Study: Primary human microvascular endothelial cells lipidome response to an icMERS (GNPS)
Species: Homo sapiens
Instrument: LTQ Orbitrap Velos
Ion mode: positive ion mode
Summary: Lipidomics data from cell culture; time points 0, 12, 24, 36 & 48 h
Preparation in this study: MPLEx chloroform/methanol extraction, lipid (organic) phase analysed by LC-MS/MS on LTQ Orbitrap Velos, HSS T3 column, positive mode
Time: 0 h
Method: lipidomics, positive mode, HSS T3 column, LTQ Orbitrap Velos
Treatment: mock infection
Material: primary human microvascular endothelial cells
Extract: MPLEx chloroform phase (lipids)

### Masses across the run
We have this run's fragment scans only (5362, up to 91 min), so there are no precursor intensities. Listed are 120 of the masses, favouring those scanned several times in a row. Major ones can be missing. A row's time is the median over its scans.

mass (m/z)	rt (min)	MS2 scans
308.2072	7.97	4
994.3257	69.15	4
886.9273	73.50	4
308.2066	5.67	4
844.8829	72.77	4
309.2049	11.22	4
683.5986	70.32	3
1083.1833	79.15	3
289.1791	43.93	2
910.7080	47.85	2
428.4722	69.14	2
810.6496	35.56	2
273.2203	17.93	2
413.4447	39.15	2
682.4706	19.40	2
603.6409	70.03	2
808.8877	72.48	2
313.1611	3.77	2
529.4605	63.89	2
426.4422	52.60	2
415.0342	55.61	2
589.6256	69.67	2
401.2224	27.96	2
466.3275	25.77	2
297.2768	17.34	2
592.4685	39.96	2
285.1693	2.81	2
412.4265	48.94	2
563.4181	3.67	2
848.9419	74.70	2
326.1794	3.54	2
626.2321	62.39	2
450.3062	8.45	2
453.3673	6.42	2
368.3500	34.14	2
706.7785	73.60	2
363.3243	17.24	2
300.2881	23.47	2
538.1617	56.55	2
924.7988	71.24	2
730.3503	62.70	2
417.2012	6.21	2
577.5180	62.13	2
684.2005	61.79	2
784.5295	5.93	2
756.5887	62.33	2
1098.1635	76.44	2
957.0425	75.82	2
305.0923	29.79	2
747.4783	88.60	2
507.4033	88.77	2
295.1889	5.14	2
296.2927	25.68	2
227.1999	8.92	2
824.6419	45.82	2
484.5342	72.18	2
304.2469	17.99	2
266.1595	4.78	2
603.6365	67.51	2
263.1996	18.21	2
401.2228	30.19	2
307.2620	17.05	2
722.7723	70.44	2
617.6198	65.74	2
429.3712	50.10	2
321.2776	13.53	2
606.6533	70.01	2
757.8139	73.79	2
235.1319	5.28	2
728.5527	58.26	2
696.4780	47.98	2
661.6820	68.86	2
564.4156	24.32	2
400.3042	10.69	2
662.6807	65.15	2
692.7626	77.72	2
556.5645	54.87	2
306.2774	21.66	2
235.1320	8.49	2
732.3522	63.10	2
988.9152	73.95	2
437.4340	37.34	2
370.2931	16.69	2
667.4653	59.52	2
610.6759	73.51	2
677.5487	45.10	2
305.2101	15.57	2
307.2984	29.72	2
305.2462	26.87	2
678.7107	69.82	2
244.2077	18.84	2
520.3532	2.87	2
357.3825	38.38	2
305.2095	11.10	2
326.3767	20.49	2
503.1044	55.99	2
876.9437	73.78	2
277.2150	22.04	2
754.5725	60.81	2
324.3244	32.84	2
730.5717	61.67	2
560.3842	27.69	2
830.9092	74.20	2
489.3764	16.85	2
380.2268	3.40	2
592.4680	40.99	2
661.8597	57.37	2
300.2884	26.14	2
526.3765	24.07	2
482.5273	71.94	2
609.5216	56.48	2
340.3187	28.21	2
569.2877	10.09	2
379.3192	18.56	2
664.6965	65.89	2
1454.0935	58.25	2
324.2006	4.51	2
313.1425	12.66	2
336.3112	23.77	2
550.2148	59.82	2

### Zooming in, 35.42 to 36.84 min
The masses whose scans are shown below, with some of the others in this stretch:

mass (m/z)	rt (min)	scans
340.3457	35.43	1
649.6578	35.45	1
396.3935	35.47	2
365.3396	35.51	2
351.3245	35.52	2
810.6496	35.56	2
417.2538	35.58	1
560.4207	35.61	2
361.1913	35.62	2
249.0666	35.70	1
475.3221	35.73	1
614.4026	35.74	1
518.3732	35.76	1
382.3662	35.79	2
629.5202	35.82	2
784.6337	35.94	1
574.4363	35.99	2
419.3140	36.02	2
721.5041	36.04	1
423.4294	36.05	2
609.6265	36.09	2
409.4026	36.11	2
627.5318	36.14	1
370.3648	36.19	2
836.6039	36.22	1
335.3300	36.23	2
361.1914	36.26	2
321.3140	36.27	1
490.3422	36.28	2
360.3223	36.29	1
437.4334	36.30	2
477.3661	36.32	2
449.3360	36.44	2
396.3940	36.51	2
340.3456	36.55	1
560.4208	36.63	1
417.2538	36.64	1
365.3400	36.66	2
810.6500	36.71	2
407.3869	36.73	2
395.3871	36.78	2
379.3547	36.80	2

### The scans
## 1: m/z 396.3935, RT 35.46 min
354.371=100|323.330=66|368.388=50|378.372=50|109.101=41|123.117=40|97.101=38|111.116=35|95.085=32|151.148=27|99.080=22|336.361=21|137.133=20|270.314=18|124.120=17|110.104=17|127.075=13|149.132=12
Tentative formulas, best first: C24H50N3O+ 0.12. Low-mass fragments fit 151.148 C11H19+, 149.132 C11H17+, 137.133 C10H17+, 123.117 C9H15+, 111.116 C8H15+, 109.101 C8H13+, 97.101 C7H13+, 95.085 C7H11+.

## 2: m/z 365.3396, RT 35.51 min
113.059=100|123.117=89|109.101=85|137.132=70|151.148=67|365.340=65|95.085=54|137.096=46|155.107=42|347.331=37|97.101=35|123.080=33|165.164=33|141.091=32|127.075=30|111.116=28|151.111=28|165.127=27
Ion formula C24H45O2+; adduct and structure open. Confidence 0.96.
Peak formulas, by exact mass:
  365.340 = C24H45O2+ (precursor)
  347.331 = C24H43O+ loss of H2O
  165.164 = C12H21+
  165.127 = C11H17O+
  155.107 = C9H15O2+
  151.148 = C11H19+
  151.111 = C10H15O+
  141.091 = C8H13O2+
  137.132 = C10H17+
  137.096 = C9H13O+
  127.075 = C7H11O2+
  123.117 = C9H15+
  123.080 = C8H11O+
  113.059 = C6H9O2+
  111.116 = C8H15+
  109.101 = C8H13+
  97.101 = C7H13+
  95.085 = C7H11+

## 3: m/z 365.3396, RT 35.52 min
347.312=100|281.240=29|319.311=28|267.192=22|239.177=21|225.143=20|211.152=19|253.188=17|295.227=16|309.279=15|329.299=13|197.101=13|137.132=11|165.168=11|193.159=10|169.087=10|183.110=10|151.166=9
Ion formula C24H45O2+; adduct and structure open. This scan alone may not settle the call. Some main peaks are unassigned, so the spectrum may be mixed.

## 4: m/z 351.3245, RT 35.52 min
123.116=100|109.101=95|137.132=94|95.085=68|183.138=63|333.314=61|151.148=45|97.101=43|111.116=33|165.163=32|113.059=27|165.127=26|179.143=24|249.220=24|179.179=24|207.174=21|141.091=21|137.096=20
Ion formula C23H43O2+; adduct and structure open. Confidence 0.98.
Peak formulas, by exact mass:
  333.314 = C23H41O+ loss of H2O
  249.220 = C17H29O+
  207.174 = C14H23O+
  183.138 = C11H19O2+
  179.179 = C13H23+
  179.143 = C12H19O+
  165.163 = C12H21+
  165.127 = C11H17O+
  151.148 = C11H19+
  141.091 = C8H13O2+
  137.132 = C10H17+
  137.096 = C9H13O+
  123.116 = C9H15+
  113.059 = C6H9O2+
  111.116 = C8H15+
  109.101 = C8H13+
  97.101 = C7H13+
  95.085 = C7H11+

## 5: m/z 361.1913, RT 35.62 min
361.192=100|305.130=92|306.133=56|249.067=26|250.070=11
Tentative composition C21H30O3P+. Confidence 0.67. Class: Benzene and substituted derivatives.
Peak formulas, by exact mass:
  361.192 = C21H30O3P+ (precursor)
  305.130 = C17H22O3P+ loss of C4H8
  249.067 = C13H14O3P+
Candidates for C21H29O3P [M+H]+, with the chance of each:
  CC(C)(C)c1ccc(OP(C)(=O)Oc2ccc(C(C)(C)C)cc2)cc1 0.08
  CC(C)(C)c1ccccc1OP(C)(=O)Oc1ccccc1C(C)(C)C (in silico) 0.04
  COP(Oc1ccc(C(C)(C)C)cc1)Oc1ccc(C(C)(C)C)cc1 (in silico) 0.03
  not listed 0.85

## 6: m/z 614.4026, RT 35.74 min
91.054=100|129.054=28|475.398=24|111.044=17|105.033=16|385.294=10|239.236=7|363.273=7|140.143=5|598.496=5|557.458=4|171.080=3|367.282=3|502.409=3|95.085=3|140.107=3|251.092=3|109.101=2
Ion formula C36H56NO7+; adduct and structure open. Confidence 0.92.
Peak formulas, by exact mass:
  475.398 = C30H53NO3+•
  385.294 = C22H41O5+
  363.273 = C19H39O6+
  239.236 = C16H31O+
  129.054 = C6H9O3+
  111.044 = C6H7O2+
  105.033 = C7H5O+
  91.054 = C7H7+

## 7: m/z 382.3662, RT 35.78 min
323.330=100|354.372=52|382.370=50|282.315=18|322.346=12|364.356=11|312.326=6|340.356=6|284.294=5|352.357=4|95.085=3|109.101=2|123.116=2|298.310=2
Ion C24H48NO2+, likely [M+H]+ of C24H47NO2; structure open. Confidence 0.75.
Peak formulas, by exact mass:
  382.370 = C24H48NO2+ (precursor)
  364.356 = C24H46NO+ loss of H2O
  354.372 = C23H48NO+ loss of CO
  352.357 = C23H46NO+ loss of CH2O
  340.356 = C22H46NO+ loss of C2H2O
  323.330 = C22H43O+ loss of C2H5NO
  322.346 = C22H44N+ loss of C2H4O2
  312.326 = C20H42NO+ loss of C4H6O
  284.294 = C18H38NO+ loss of C6H10O
  282.315 = C19H40N+

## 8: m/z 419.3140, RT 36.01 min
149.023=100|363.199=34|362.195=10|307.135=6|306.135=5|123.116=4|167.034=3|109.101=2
Ion C26H43O4+, likely [M+H]+ of C26H42O4; structure open. Confidence 0.83. Class: Benzene and substituted derivatives.
Peak formulas, by exact mass:
  149.023 = C8H5O3+
Candidates for C26H42O4 [M+H]+, with the chance of each:
  2-(16-methylheptadecoxycarbonyl)benzoic acid, CC(C)CCCCCCCCCCCCCCCOC(=O)c1ccccc1C(=O)O 0.06
  Diisononyl phthalate, CC(C)CCCCCCOC(=O)c1ccccc1C(=O)OCCCCCCC(C)C 0.04
  2-octadecoxycarbonylbenzoic acid, CCCCCCCCCCCCCCCCCCOC(=O)c1ccccc1C(=O)O 0.03
  not listed 0.87

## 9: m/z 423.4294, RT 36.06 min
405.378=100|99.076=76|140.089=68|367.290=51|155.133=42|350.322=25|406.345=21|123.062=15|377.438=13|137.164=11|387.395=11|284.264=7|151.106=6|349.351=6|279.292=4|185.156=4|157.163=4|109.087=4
Tentative composition C27H55N2O+. This scan alone may not settle the call. Some main peaks are unassigned, so the spectrum may be mixed.

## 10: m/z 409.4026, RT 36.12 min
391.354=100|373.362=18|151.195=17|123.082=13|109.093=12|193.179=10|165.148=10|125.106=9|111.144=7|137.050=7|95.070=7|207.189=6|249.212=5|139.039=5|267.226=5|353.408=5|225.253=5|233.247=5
Ion formula C27H53O2+; adduct and structure open. This scan alone may not settle the call. Some main peaks are unassigned, so the spectrum may be mixed.

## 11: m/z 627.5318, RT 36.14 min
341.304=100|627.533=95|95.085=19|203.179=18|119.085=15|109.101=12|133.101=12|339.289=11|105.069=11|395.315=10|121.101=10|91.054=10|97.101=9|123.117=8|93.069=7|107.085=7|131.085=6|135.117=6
Ion C41H71O4+, likely [M+H-H2O]+ of C41H72O5; structure open. Confidence 0.95. Class: Glycerolipids.
Peak formulas, by exact mass:
  627.533 = C41H71O4+ (precursor)
  395.315 = C24H43O4+
  341.304 = C21H41O3+
  339.289 = C21H39O3+
  203.179 = C15H23+
  135.117 = C10H15+
  133.101 = C10H13+
  131.085 = C10H11+
  123.117 = C9H15+
  121.101 = C9H13+
  119.085 = C9H11+
  109.101 = C8H13+
  107.085 = C8H11+
  105.069 = C8H9+
  97.101 = C7H13+
  95.085 = C7H11+
  93.069 = C7H9+
  91.054 = C7H7+

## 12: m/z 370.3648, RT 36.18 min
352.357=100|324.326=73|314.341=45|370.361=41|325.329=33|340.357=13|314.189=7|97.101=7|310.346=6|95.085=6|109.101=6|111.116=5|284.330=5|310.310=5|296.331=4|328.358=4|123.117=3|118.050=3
C23H48NO2+ fits the precursor's mass; [M+H]+ of C23H47NO2. Structure not assigned.
Peak formulas, by exact mass:
  352.357 = C23H46NO+ loss of H2O
  340.357 = C22H46NO+ loss of CH2O
  328.358 = C21H46NO+ loss of C2H2O
  324.326 = C21H42NO+ loss of C2H6O
  314.341 = C20H44NO+ loss of C3H4O
  310.346 = C21H44N+ loss of C2H4O2
  310.310 = C20H40NO+ loss of C3H8O
  296.331 = C20H42N+ loss of C3H6O2
  284.330 = C19H42N+ loss of C4H6O2
  111.116 = C8H15+
  109.101 = C8H13+
  97.101 = C7H13+
  95.085 = C7H11+

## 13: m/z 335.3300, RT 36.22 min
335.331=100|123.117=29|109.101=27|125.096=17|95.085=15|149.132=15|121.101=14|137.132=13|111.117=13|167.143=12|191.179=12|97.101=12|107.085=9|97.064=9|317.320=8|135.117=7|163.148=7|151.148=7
Ion formula C23H43O+; adduct and structure open. Confidence 1.00.
Peak formulas, by exact mass:
  335.331 = C23H43O+ (precursor)
  317.320 = C23H41+ loss of H2O
  191.179 = C14H23+
  167.143 = C11H19O+
  163.148 = C12H19+
  151.148 = C11H19+
  149.132 = C11H17+
  137.132 = C10H17+
  135.117 = C10H15+
  125.096 = C8H13O+
  123.117 = C9H15+
  121.101 = C9H13+
  111.117 = C8H15+
  109.101 = C8H13+
  107.085 = C8H11+
  97.101 = C7H13+
  97.064 = C6H9O+
  95.085 = C7H11+

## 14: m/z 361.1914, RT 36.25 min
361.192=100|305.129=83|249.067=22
Tentative composition C21H30O3P+. Confidence 0.63.
Peak formulas, by exact mass:
  361.192 = C21H30O3P+ (precursor)
  305.129 = C17H22O3P+ loss of C4H8
  249.067 = C13H14O3P+
Candidates for C21H29O3P [M+H]+, with the chance of each:
  CC(C)(C)c1ccc(OP(C)(=O)Oc2ccc(C(C)(C)C)cc2)cc1 0.10
  CC(C)(C)c1ccccc1OP(C)(=O)Oc1ccccc1C(C)(C)C (in silico) 0.03
  not listed 0.87

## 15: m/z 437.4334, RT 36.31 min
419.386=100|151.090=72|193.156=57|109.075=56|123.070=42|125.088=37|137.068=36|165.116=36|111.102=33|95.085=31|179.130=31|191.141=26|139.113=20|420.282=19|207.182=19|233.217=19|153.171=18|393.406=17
Ion formula C29H57O2+; adduct and structure open. This scan alone may not settle the call. Some main peaks are unassigned, so the spectrum may be mixed.

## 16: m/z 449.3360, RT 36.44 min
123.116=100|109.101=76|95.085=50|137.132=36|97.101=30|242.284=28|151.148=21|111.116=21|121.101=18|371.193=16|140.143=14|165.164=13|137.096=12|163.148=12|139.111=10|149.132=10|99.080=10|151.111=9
Tentative formulas, best first: C26H45N2O4+ 0.70. The first would be C26H44N2O4 as [M+H]+. Under C26H45N2O4+: assigned ions: 242.284 C16H36N+, 165.164 C12H21+, 163.148 C12H19+, 151.148 C11H19+, 151.111 C10H15O+, 149.132 C11H17+, 140.143 C9H18N+, 139.111 C9H15O+, 137.132 C10H17+, 137.096 C9H13O+, 123.116 C9H15+, 121.101 C9H13+, 111.116 C8H15+, 109.101 C8H13+, 99.080 C6H11O+, 97.101 C7H13+, 95.085 C7H11+.

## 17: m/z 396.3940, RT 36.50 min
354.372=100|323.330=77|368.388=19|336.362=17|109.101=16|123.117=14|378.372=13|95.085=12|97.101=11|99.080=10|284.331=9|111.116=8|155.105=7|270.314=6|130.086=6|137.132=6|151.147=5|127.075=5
Tentative formulas, best first: C24H50N3O+ 0.19. Low-mass fragments fit 151.147 C11H19+, 137.132 C10H17+, 123.117 C9H15+, 111.116 C8H15+, 109.101 C8H13+, 97.101 C7H13+, 95.085 C7H11+.

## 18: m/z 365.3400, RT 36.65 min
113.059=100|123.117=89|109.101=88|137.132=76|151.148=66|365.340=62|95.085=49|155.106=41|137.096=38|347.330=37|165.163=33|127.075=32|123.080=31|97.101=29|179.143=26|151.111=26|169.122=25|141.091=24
Ion formula C24H45O2+; adduct and structure open. Confidence 0.96.
Peak formulas, by exact mass:
  365.340 = C24H45O2+ (precursor)
  347.330 = C24H43O+ loss of H2O
  179.143 = C12H19O+
  169.122 = C10H17O2+
  165.163 = C12H21+
  155.106 = C9H15O2+
  151.148 = C11H19+
  151.111 = C10H15O+
  141.091 = C8H13O2+
  137.132 = C10H17+
  137.096 = C9H13O+
  127.075 = C7H11O2+
  123.117 = C9H15+
  123.080 = C8H11O+
  113.059 = C6H9O2+
  109.101 = C8H13+
  97.101 = C7H13+
  95.085 = C7H11+

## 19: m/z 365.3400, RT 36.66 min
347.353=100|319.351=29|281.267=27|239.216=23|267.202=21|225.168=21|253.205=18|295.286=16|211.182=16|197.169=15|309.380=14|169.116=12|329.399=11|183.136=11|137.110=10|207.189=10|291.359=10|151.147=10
Ion formula C24H45O2+; adduct and structure open. This scan alone may not settle the call. Some main peaks are unassigned, so the spectrum may be mixed.

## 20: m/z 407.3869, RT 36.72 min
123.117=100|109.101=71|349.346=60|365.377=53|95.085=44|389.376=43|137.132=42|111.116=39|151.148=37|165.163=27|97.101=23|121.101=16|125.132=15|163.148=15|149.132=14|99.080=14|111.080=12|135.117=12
Ion C27H51O2+, likely [M+H]+ of C27H50O2; structure open. Confidence 0.91.
Peak formulas, by exact mass:
  389.376 = C27H49O+ loss of H2O
  365.377 = C25H49O+ loss of C2H2O
  349.346 = C24H45O+ loss of C3H6O
  165.163 = C12H21+
  163.148 = C12H19+
  151.148 = C11H19+
  149.132 = C11H17+
  137.132 = C10H17+
  135.117 = C10H15+
  125.132 = C9H17+
  123.117 = C9H15+
  121.101 = C9H13+
  111.116 = C8H15+
  111.080 = C7H11O+
  109.101 = C8H13+
  99.080 = C6H11O+
  97.101 = C7H13+
  95.085 = C7H11+

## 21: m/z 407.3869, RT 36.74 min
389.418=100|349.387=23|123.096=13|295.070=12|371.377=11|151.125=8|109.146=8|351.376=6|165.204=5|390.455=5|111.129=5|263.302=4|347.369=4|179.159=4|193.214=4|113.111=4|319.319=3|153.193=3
Ion formula C27H51O2+; adduct and structure open. This scan alone may not settle the call. Some main peaks are unassigned, so the spectrum may be mixed.

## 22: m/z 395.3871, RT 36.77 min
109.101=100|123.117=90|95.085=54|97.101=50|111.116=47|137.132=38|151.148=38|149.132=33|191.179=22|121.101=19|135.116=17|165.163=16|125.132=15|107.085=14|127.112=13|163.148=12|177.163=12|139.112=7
Ion C26H51O2+, likely [M+H]+ of C26H50O2; structure open. Confidence 0.80.
Peak formulas, by exact mass:
  191.179 = C14H23+
  177.163 = C13H21+
  165.163 = C12H21+
  163.148 = C12H19+
  151.148 = C11H19+
  149.132 = C11H17+
  139.112 = C9H15O+
  137.132 = C10H17+
  135.116 = C10H15+
  127.112 = C8H15O+
  125.132 = C9H17+
  123.117 = C9H15+
  121.101 = C9H13+
  111.116 = C8H15+
  109.101 = C8H13+
  107.085 = C8H11+
  97.101 = C7H13+
  95.085 = C7H11+

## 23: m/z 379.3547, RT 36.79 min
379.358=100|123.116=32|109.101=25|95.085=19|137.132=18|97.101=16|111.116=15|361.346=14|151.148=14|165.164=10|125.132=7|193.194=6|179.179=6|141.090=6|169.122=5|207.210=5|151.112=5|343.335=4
Tentative composition C25H47O2+. Confidence 0.76.
Peak formulas, by exact mass:
  379.358 = C25H47O2+ (precursor)
  361.346 = C25H45O+ loss of H2O
  343.335 = C25H43+ loss of 2 H2O
  207.210 = C15H27+
  193.194 = C14H25+
  179.179 = C13H23+
  169.122 = C10H17O2+
  165.164 = C12H21+
  151.148 = C11H19+
  151.112 = C10H15O+
  141.090 = C8H13O2+
  137.132 = C10H17+
  125.132 = C9H17+
  123.116 = C9H15+
  111.116 = C8H15+
  109.101 = C8H13+
  97.101 = C7H13+
  95.085 = C7H11+

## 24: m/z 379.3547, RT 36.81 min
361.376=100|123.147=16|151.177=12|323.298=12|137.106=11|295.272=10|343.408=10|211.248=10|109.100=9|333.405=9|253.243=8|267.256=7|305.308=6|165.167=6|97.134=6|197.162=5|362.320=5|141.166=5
Tentative composition C25H47O2+. This scan alone may not settle the call. Some main peaks are unassigned, so the spectrum may be mixed.

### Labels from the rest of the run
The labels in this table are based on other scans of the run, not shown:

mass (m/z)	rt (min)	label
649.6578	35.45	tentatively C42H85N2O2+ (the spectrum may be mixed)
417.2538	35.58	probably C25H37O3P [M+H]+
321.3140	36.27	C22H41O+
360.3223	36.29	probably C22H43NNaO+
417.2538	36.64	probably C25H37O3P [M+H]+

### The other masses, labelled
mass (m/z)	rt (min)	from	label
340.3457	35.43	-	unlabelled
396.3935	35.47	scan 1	unlabelled
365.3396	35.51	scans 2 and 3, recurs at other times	C24H45O2+ (perhaps background, or a peak's tail)
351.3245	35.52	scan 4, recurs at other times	C23H43O2+ (perhaps background, or a peak's tail)
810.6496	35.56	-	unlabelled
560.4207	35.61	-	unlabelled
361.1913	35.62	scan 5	tentatively C21H30O3P+
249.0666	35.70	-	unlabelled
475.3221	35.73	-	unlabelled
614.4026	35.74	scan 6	C36H56NO7+
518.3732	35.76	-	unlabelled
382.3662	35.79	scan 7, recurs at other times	probably C24H47NO2 [M+H]+ (perhaps background, or a peak's tail)
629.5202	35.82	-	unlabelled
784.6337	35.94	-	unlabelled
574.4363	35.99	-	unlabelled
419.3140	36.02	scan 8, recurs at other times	probably C26H42O4 [M+H]+ (perhaps background, or a peak's tail)
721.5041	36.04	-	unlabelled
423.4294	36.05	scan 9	tentatively C27H55N2O+ (the spectrum may be mixed)
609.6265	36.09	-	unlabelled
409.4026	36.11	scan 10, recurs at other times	probably C27H53O2+ (the spectrum may be mixed) (perhaps background, or a peak's tail)
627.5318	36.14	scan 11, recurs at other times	probably C41H72O5 [M+H-H2O]+ (perhaps background, or a peak's tail)
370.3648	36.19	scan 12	probably C23H47NO2 [M+H]+
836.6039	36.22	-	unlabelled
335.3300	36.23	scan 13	C23H43O+
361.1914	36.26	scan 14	tentatively C21H30O3P+
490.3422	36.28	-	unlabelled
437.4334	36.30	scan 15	probably C29H57O2+ (the spectrum may be mixed)
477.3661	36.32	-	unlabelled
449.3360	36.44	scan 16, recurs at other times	unlabelled (perhaps background, or a peak's tail)
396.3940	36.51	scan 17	unlabelled
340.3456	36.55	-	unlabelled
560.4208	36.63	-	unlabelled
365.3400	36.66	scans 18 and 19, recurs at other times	C24H45O2+ (perhaps background, or a peak's tail)
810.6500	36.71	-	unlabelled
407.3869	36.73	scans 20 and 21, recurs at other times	probably C27H50O2 [M+H]+ (perhaps background, or a peak's tail)
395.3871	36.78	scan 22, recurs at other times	probably C26H50O2 [M+H]+ (perhaps background, or a peak's tail)
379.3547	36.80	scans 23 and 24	tentatively C25H47O2+